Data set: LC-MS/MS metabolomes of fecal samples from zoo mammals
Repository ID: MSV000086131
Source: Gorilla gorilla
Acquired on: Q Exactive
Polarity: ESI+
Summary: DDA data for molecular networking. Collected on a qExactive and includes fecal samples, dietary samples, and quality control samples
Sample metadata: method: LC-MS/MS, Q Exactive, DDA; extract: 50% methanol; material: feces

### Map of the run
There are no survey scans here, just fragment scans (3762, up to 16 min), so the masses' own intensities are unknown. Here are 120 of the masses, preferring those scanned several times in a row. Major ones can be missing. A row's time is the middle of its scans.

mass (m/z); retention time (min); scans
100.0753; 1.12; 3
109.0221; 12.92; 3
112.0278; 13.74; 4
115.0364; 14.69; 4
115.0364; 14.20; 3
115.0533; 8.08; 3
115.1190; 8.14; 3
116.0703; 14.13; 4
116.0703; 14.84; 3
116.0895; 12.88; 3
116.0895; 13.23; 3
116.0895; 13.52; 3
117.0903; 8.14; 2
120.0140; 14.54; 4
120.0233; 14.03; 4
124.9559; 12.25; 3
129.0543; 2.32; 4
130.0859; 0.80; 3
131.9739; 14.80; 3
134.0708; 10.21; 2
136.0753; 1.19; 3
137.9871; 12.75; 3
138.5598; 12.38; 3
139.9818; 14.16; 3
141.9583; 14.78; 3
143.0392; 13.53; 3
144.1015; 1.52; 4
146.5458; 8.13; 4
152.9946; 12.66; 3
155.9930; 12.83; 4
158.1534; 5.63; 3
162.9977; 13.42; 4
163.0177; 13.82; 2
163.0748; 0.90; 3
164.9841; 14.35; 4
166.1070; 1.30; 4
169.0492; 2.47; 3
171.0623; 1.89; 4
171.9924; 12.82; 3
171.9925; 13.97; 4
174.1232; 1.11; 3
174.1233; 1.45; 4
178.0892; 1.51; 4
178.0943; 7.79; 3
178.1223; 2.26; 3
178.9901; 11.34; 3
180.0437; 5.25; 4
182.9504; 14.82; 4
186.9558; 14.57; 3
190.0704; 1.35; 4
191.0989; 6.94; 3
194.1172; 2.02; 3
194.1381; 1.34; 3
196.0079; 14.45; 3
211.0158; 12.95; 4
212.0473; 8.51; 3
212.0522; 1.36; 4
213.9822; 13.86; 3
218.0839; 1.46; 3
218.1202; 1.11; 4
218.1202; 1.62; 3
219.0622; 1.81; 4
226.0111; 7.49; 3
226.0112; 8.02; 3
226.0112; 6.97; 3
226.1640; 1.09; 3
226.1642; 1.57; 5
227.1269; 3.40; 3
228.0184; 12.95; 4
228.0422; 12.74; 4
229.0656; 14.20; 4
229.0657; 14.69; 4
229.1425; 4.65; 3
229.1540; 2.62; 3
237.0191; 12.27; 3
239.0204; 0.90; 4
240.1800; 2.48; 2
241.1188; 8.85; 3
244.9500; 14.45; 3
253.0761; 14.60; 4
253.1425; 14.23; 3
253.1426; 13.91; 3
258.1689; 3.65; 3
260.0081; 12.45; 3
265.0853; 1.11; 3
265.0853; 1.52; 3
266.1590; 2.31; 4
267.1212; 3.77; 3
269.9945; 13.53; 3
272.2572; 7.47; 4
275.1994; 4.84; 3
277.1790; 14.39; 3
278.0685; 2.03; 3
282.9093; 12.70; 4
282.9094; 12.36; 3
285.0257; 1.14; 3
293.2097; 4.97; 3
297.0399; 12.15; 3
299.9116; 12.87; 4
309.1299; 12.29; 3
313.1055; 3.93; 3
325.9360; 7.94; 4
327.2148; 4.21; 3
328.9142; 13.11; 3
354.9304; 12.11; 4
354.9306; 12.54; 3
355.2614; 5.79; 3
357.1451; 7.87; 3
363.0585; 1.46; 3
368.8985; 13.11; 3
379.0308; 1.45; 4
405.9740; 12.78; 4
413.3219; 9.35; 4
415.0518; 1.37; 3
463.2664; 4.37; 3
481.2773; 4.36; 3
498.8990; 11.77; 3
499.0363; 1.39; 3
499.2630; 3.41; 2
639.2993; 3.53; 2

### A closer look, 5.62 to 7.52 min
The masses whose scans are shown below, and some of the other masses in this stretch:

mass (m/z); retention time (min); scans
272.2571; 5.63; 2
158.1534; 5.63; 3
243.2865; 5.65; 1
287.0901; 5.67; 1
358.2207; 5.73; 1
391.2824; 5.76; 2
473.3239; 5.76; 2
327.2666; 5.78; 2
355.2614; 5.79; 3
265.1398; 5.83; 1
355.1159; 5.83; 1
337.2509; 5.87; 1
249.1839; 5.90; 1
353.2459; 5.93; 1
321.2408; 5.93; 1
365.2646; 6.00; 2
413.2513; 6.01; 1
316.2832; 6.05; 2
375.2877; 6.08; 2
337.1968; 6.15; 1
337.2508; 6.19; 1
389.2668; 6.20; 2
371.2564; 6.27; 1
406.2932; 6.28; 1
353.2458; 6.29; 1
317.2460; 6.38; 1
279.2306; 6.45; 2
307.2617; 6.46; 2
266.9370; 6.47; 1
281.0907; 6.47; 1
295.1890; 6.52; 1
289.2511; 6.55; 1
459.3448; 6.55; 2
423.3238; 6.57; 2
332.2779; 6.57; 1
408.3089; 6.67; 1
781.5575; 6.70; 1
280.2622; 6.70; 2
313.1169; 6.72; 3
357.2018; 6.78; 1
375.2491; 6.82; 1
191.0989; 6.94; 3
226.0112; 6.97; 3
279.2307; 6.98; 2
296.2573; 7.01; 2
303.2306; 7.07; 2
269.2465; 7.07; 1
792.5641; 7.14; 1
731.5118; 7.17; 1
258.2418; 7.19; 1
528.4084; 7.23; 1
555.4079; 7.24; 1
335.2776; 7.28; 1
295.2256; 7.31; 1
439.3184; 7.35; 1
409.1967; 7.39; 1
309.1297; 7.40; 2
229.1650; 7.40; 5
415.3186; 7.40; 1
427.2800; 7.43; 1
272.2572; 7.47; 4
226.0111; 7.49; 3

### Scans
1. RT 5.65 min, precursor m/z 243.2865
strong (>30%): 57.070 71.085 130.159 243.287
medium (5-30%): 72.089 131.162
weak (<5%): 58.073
Ion formula C16H36N+; adduct and structure open. (p = 0.96) Class: Organonitrogen compounds. The selected precursor is its M+1 isotope peak.

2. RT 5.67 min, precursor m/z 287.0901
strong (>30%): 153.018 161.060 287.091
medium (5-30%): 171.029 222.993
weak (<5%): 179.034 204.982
[M+H]+, C16H14O5, COc1ccc(C2CC(=O)c3c(O)cc(O)cc3O2)cc1, isosakuranetin [level 2].
Peak assignments:
  153.018 = C7H5O4+
  161.060 = C10H9O2+
  171.029 = C7H7O5+
  179.034 = C9H7O4+ (piece *C1CC(=O)c2c(O)cc(O)cc2O1)
  287.091 = precursor

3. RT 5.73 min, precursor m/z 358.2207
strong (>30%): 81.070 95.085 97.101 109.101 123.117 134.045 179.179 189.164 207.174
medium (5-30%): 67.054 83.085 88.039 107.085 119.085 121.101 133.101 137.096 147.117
Likely formula C18H31NO6 ([M+H]+, ion C18H32NO6+). (p = 0.95). Class: Carboxylic acids and derivatives.
Peak assignments:
  67.054 = C5H7+
  81.070 = C6H9+
  83.085 = C6H11+
  88.039 = C3H6NO2+
  95.085 = C7H11+
  97.101 = C7H13+
  107.085 = C8H11+
  109.101 = C8H13+
  119.085 = C9H11+
  121.101 = C9H13+
  123.117 = C9H15+
  133.101 = C10H13+
  134.045 = C4H8NO4+
  137.096 = C9H13O+
  147.117 = C11H15+
  179.179 = C13H23+
  189.164 = C14H21+
  207.174 = C14H23O+

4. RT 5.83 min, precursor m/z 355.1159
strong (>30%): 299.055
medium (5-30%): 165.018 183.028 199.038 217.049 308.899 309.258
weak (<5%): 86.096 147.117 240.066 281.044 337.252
Likely formula C20H18O6 ([M+H]+, ion C20H19O6+). (p = 0.91).
Peak assignments:
  165.018 = C8H5O4+
  183.028 = C8H7O5+
  199.038 = C12H7O3+
  217.049 = C12H9O4+
  281.044 = C16H9O5+ (C4H10O lost)
  299.055 = C16H11O6+ (C4H8 lost)

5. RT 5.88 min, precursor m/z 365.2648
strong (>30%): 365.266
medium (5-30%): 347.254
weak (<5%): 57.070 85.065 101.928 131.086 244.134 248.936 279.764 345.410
By mass alone: 131.086 C10H11+, 85.065 C5H9O+, 57.070 C4H9+.

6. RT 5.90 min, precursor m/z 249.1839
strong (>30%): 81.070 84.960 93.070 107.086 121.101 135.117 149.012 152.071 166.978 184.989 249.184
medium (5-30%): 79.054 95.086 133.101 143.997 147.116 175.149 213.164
Ion formula C16H25O2+; adduct and structure open. (p = 1.00).
Peak assignments:
  79.054 = C6H7+
  81.070 = C6H9+
  93.070 = C7H9+
  95.086 = C7H11+
  107.086 = C8H11+
  121.101 = C9H13+
  133.101 = C10H13+
  135.117 = C10H15+
  147.116 = C11H15+
  175.149 = C13H19+ (C3H6O2 lost)
  213.164 = C16H21+ (2 H2O lost)
  249.184 = precursor

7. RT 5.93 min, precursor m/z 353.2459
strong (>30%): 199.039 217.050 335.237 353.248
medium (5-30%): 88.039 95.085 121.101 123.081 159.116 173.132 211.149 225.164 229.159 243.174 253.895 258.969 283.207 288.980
Ion formula probably C24H33O2+.

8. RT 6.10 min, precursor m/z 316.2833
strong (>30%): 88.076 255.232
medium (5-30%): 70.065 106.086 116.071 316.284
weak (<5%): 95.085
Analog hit: Lauryl diethanolamide | CCCCCCCCCCCC(=O)N(CCO)CCO | [M+H]+ | delta +28.0313 | +C2H4. 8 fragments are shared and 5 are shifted. Ion C18H38NO3+, neutral C18H37NO3. Reads as C2H4 more (chain two carbons longer, or two methyls). The link is tentative.
Peak assignments:
  70.065 = C4H8N+
  88.076 = C4H10NO+
  95.085 = C7H11+
  106.086 = C4H12NO2+
  255.232 = C16H31O2+ (C2H7NO lost)
  316.284 = precursor

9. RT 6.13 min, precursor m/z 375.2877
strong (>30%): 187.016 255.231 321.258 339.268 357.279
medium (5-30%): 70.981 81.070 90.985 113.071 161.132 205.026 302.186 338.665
Ion formula C24H39O3+; adduct and structure open. (p = 0.99). Class: Steroids and steroid derivatives.
Peak assignments:
  81.070 = C6H9+
  161.132 = C12H17+
  321.258 = C24H33+ (3 H2O lost)
  339.268 = C24H35O+ (2 H2O lost)
  357.279 = C24H37O2+ (H2O lost)

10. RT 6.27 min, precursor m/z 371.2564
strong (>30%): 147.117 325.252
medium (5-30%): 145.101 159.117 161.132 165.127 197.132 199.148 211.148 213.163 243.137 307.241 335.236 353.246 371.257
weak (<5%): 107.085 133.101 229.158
Ion formula C24H35O3+; adduct and structure open. Possibly formed in the source. (p = 1.00).
Peak assignments:
  133.101 = C10H13+
  145.101 = C11H13+
  147.117 = C11H15+
  159.117 = C12H15+
  161.132 = C12H17+
  165.127 = C11H17O+
  197.132 = C15H17+
  199.148 = C15H19+
  211.148 = C16H19+
  213.163 = C16H21+
  229.158 = C16H21O+
  243.137 = C16H19O2+
  307.241 = C23H31+ (CH2O2 + H2O lost)
  325.252 = C23H33O+ (CH2O2 lost)
  335.236 = C24H31O+ (2 H2O lost)
  353.246 = C24H33O2+ (H2O lost)
  371.257 = precursor

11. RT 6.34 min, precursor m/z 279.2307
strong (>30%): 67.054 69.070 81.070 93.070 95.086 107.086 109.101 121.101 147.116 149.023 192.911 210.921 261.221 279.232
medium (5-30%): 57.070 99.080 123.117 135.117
Ion formula C18H31O2+; adduct and structure open. (p = 1.00). Class: Fatty Acyls.
Peak assignments:
  57.070 = C4H9+
  67.054 = C5H7+
  69.070 = C5H9+
  81.070 = C6H9+
  93.070 = C7H9+
  95.086 = C7H11+
  99.080 = C6H11O+
  107.086 = C8H11+
  109.101 = C8H13+
  121.101 = C9H13+
  123.117 = C9H15+
  135.117 = C10H15+
  147.116 = C11H15+
  261.221 = C18H29O+ (H2O lost)
  279.232 = precursor

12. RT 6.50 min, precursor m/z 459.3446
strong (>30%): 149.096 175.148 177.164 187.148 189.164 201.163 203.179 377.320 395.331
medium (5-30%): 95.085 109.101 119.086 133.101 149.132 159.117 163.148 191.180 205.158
Likely formula C29H46O4 ([M+H]+, ion C29H47O4+). (p = 0.91).
Peak assignments:
  95.085 = C7H11+
  109.101 = C8H13+
  119.086 = C9H11+
  133.101 = C10H13+
  149.096 = C10H13O+
  149.132 = C11H17+
  159.117 = C12H15+
  163.148 = C12H19+
  175.148 = C13H19+
  177.164 = C13H21+
  187.148 = C14H19+
  189.164 = C14H21+
  191.180 = C14H23+
  201.163 = C15H21+
  203.179 = C15H23+
  205.158 = C14H21O+
  377.320 = C28H41+
  395.331 = C28H43O+ (CH2O2 + H2O lost)

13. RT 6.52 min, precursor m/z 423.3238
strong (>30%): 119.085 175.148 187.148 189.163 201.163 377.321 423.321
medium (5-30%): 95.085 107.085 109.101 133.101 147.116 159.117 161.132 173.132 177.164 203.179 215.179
Appears at about the same time as scan 12, and the two masses fit one molecule, C29H46O4, as [M+H]+ there and [M+H-2H2O]+ here. So this ion is probably C29H43O2+.
Peak assignments:
  95.085 = C7H11+
  107.085 = C8H11+
  109.101 = C8H13+
  119.085 = C9H11+
  133.101 = C10H13+
  147.116 = C11H15+
  159.117 = C12H15+
  161.132 = C12H17+
  173.132 = C13H17+
  175.148 = C13H19+
  177.164 = C13H21+
  187.148 = C14H19+
  189.163 = C14H21+
  201.163 = C15H21+
  203.179 = C15H23+
  215.179 = C16H23+
  377.321 = C28H41+ (CH2O2 lost)
  423.321 = precursor

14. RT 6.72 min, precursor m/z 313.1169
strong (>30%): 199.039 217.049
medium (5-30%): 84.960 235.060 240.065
Best formula C17H16N2O4 as [M+H]+; not identified further.
Peak assignments:
  199.039 = C12H7O3+
  217.049 = C12H9O4+ (C5H8N2 lost)
  240.065 = C14H10NO3+ (C3H7NO lost)

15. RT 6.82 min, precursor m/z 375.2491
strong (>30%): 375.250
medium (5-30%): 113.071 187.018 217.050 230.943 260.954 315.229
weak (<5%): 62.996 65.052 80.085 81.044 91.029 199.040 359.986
Ion formula C21H36NaO4+; adduct and structure open. This ion alone may not settle the call.

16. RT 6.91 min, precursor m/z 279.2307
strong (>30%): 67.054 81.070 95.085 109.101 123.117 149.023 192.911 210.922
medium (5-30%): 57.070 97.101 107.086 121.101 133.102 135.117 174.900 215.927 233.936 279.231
Ion formula C18H31O2+; adduct and structure open. (p = 1.00). Class: Fatty Acyls.
Peak assignments:
  57.070 = C4H9+
  67.054 = C5H7+
  81.070 = C6H9+
  95.085 = C7H11+
  97.101 = C7H13+
  107.086 = C8H11+
  109.101 = C8H13+
  121.101 = C9H13+
  123.117 = C9H15+
  133.102 = C10H13+
  135.117 = C10H15+
  279.231 = precursor

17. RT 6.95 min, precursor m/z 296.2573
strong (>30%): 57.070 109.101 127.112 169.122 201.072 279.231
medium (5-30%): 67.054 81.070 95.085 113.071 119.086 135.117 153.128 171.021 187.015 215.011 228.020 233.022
Ion formula C18H34NO2+; adduct and structure open. (p = 0.99).
Peak assignments:
  57.070 = C4H9+
  67.054 = C5H7+
  81.070 = C6H9+
  95.085 = C7H11+
  109.101 = C8H13+
  119.086 = C9H11+
  127.112 = C8H15O+
  135.117 = C10H15+
  153.128 = C10H17O+
  169.122 = C10H17O2+
  279.231 = C18H31O2+ (NH3 lost)

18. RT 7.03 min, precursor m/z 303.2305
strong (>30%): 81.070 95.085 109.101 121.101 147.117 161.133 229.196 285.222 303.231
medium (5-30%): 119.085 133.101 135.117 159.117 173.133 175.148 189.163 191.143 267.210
Ion formula C20H31O2+; adduct and structure open. (p = 1.00).
Peak assignments:
  81.070 = C6H9+
  95.085 = C7H11+
  109.101 = C8H13+
  119.085 = C9H11+
  121.101 = C9H13+
  133.101 = C10H13+
  135.117 = C10H15+
  147.117 = C11H15+
  159.117 = C12H15+
  161.133 = C12H17+
  173.133 = C13H17+
  175.148 = C13H19+
  189.163 = C14H21+
  191.143 = C13H19O+
  229.196 = C17H25+ (C3H6O2 lost)
  267.210 = C20H27+ (2 H2O lost)
  285.222 = C20H29O+ (H2O lost)
  303.231 = precursor

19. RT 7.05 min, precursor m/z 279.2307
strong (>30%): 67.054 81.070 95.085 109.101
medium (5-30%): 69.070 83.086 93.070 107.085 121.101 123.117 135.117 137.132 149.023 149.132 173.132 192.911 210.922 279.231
Ion formula C18H31O2+; adduct and structure open. (p = 1.00). Class: Fatty Acyls.
Peak assignments:
  67.054 = C5H7+
  69.070 = C5H9+
  81.070 = C6H9+
  83.086 = C6H11+
  93.070 = C7H9+
  95.085 = C7H11+
  107.085 = C8H11+
  109.101 = C8H13+
  121.101 = C9H13+
  123.117 = C9H15+
  135.117 = C10H15+
  137.132 = C10H17+
  149.132 = C11H17+
  279.231 = precursor

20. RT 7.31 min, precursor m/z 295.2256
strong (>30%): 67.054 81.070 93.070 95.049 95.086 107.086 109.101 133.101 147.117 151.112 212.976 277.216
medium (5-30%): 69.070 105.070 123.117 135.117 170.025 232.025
Likely formula C18H30O3 ([M+H]+, ion C18H31O3+). (p = 0.78).
Peak assignments:
  67.054 = C5H7+
  69.070 = C5H9+
  81.070 = C6H9+
  93.070 = C7H9+
  95.049 = C6H7O+
  95.086 = C7H11+
  105.070 = C8H9+
  107.086 = C8H11+
  109.101 = C8H13+
  123.117 = C9H15+
  133.101 = C10H13+
  135.117 = C10H15+
  147.117 = C11H15+
  151.112 = C10H15O+
  277.216 = C18H29O2+ (H2O lost)

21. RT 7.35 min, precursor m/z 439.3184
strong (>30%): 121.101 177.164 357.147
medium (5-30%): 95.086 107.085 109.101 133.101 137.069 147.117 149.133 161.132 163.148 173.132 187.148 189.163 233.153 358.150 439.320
Ion formula C29H43O3+; adduct and structure open. (p = 1.00).
Peak assignments:
  95.086 = C7H11+
  107.085 = C8H11+
  109.101 = C8H13+
  121.101 = C9H13+
  133.101 = C10H13+
  147.117 = C11H15+
  149.133 = C11H17+
  161.132 = C12H17+
  163.148 = C12H19+
  173.132 = C13H17+
  177.164 = C13H21+
  187.148 = C14H19+
  189.163 = C14H21+
  233.153 = C15H21O2+
  439.320 = precursor

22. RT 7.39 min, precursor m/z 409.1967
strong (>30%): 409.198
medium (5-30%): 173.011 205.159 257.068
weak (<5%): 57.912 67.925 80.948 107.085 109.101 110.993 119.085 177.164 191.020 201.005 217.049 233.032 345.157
Ion formula C23H30NaO5+; adduct and structure open. This ion alone may not settle the call.

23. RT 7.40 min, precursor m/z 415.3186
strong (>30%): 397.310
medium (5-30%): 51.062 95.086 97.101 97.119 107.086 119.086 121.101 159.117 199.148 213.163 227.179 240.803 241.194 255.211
Ion formula C27H43O3+; adduct and structure open. (p = 1.00).
Peak assignments:
  95.086 = C7H11+
  97.101 = C7H13+
  107.086 = C8H11+
  119.086 = C9H11+
  121.101 = C9H13+
  159.117 = C12H15+
  199.148 = C15H19+
  213.163 = C16H21+
  227.179 = C17H23+
  255.211 = C19H27+
  397.310 = C27H41O2+ (H2O lost)

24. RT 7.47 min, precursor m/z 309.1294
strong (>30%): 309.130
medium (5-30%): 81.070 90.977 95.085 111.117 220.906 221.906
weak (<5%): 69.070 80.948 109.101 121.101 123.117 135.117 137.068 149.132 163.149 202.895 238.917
By mass alone: 149.132 C11H17+, 135.117 C10H15+, 123.117 C9H15+, 121.101 C9H13+, 111.117 C8H15+, 109.101 C8H13+, 95.085 C7H11+, 81.070 C6H9+, 69.070 C5H9+.

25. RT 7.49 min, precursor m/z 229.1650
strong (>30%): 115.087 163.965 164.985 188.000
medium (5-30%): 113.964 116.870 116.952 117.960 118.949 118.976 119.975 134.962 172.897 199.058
Ion formula C10H21N4O2+; adduct and structure open. Much of the strong signal is not assigned to this ion.

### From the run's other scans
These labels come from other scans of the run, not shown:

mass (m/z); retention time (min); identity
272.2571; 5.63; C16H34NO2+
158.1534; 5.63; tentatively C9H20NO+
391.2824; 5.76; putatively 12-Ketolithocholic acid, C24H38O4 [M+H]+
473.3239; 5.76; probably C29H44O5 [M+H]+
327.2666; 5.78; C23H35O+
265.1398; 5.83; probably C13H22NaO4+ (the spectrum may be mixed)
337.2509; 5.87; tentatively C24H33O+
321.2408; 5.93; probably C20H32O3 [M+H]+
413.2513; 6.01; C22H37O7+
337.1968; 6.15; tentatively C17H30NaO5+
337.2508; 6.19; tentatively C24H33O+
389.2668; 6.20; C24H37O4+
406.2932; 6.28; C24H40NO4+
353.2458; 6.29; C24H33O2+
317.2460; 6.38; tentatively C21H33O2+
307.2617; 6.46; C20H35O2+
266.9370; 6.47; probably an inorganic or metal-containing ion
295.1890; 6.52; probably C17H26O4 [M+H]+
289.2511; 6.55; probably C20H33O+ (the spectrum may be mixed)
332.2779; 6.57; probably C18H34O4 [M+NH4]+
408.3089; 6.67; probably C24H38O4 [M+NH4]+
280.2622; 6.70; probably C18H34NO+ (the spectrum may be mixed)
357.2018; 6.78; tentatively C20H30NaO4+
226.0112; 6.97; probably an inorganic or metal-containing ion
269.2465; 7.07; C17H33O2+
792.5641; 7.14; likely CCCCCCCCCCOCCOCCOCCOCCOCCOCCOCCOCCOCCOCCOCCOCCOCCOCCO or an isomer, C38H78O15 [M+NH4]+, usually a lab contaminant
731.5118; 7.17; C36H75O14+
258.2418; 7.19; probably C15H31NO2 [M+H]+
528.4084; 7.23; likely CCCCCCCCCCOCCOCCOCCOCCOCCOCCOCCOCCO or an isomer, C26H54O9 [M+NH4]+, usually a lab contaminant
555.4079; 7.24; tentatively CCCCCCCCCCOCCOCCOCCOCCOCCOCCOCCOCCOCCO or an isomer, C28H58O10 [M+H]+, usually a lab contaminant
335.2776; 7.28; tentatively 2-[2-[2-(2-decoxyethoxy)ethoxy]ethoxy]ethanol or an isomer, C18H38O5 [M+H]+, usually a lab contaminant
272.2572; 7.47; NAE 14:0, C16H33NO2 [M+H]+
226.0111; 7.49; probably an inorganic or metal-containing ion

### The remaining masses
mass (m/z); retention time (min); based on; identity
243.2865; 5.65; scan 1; perhaps an isotope peak of C16H36N+
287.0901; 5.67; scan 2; putatively isosakuranetin, C16H14O5 [M+H]+
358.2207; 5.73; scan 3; probably C18H31NO6 [M+H]+
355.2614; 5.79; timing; probably [M+H-2H2O]+ of the molecule that gives 391.2824 (putatively 12-Ketolithocholic acid)
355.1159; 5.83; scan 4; probably C20H18O6 [M+H]+
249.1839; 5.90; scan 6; C16H25O2+
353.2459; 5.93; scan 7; tentatively C24H33O2+
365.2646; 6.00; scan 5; no label
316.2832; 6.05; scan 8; probably C18H37NO3 [M+H]+
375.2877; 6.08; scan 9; C24H39O3+
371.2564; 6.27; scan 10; C24H35O3+
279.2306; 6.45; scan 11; C18H31O2+
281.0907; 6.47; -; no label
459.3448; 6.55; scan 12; probably C29H46O4 [M+H]+
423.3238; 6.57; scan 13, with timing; probably [M+H-2H2O]+ of the molecule that gives 459.3448 (C29H46O4)
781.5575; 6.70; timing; probably [2M+H]+ of the molecule that gives 408.3089 (C24H38O4)
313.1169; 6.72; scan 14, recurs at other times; probably C17H16N2O4 [M+H]+ (perhaps background, or a peak's tail)
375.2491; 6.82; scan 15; probably C21H36NaO4+
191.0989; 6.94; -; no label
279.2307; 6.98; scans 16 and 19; C18H31O2+
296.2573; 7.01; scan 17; C18H34NO2+
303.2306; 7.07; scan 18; C20H31O2+
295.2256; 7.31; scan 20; probably C18H30O3 [M+H]+
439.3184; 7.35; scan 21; C29H43O3+
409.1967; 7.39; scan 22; probably C23H30NaO5+
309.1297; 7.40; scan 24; no label
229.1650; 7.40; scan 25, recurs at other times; probably C10H21N4O2+ (the spectrum may be mixed) (perhaps background, or a peak's tail)
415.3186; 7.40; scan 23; C27H43O3+
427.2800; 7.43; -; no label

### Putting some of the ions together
- At 5.76 min, 2 masses probably come from one molecule, putatively 12-Ketolithocholic acid (C24H38O4): 391.2824 [M+H]+ and 355.2614 [M+H-2H2O]+.
- At 6.55 min, 2 masses probably come from one molecule, C29H46O4: 459.3448 [M+H]+ and 423.3238 [M+H-2H2O]+.
- At 6.67 min, 2 masses probably come from one molecule, C24H38O4: 408.3089 [M+NH4]+ and 781.5575 [2M+H]+.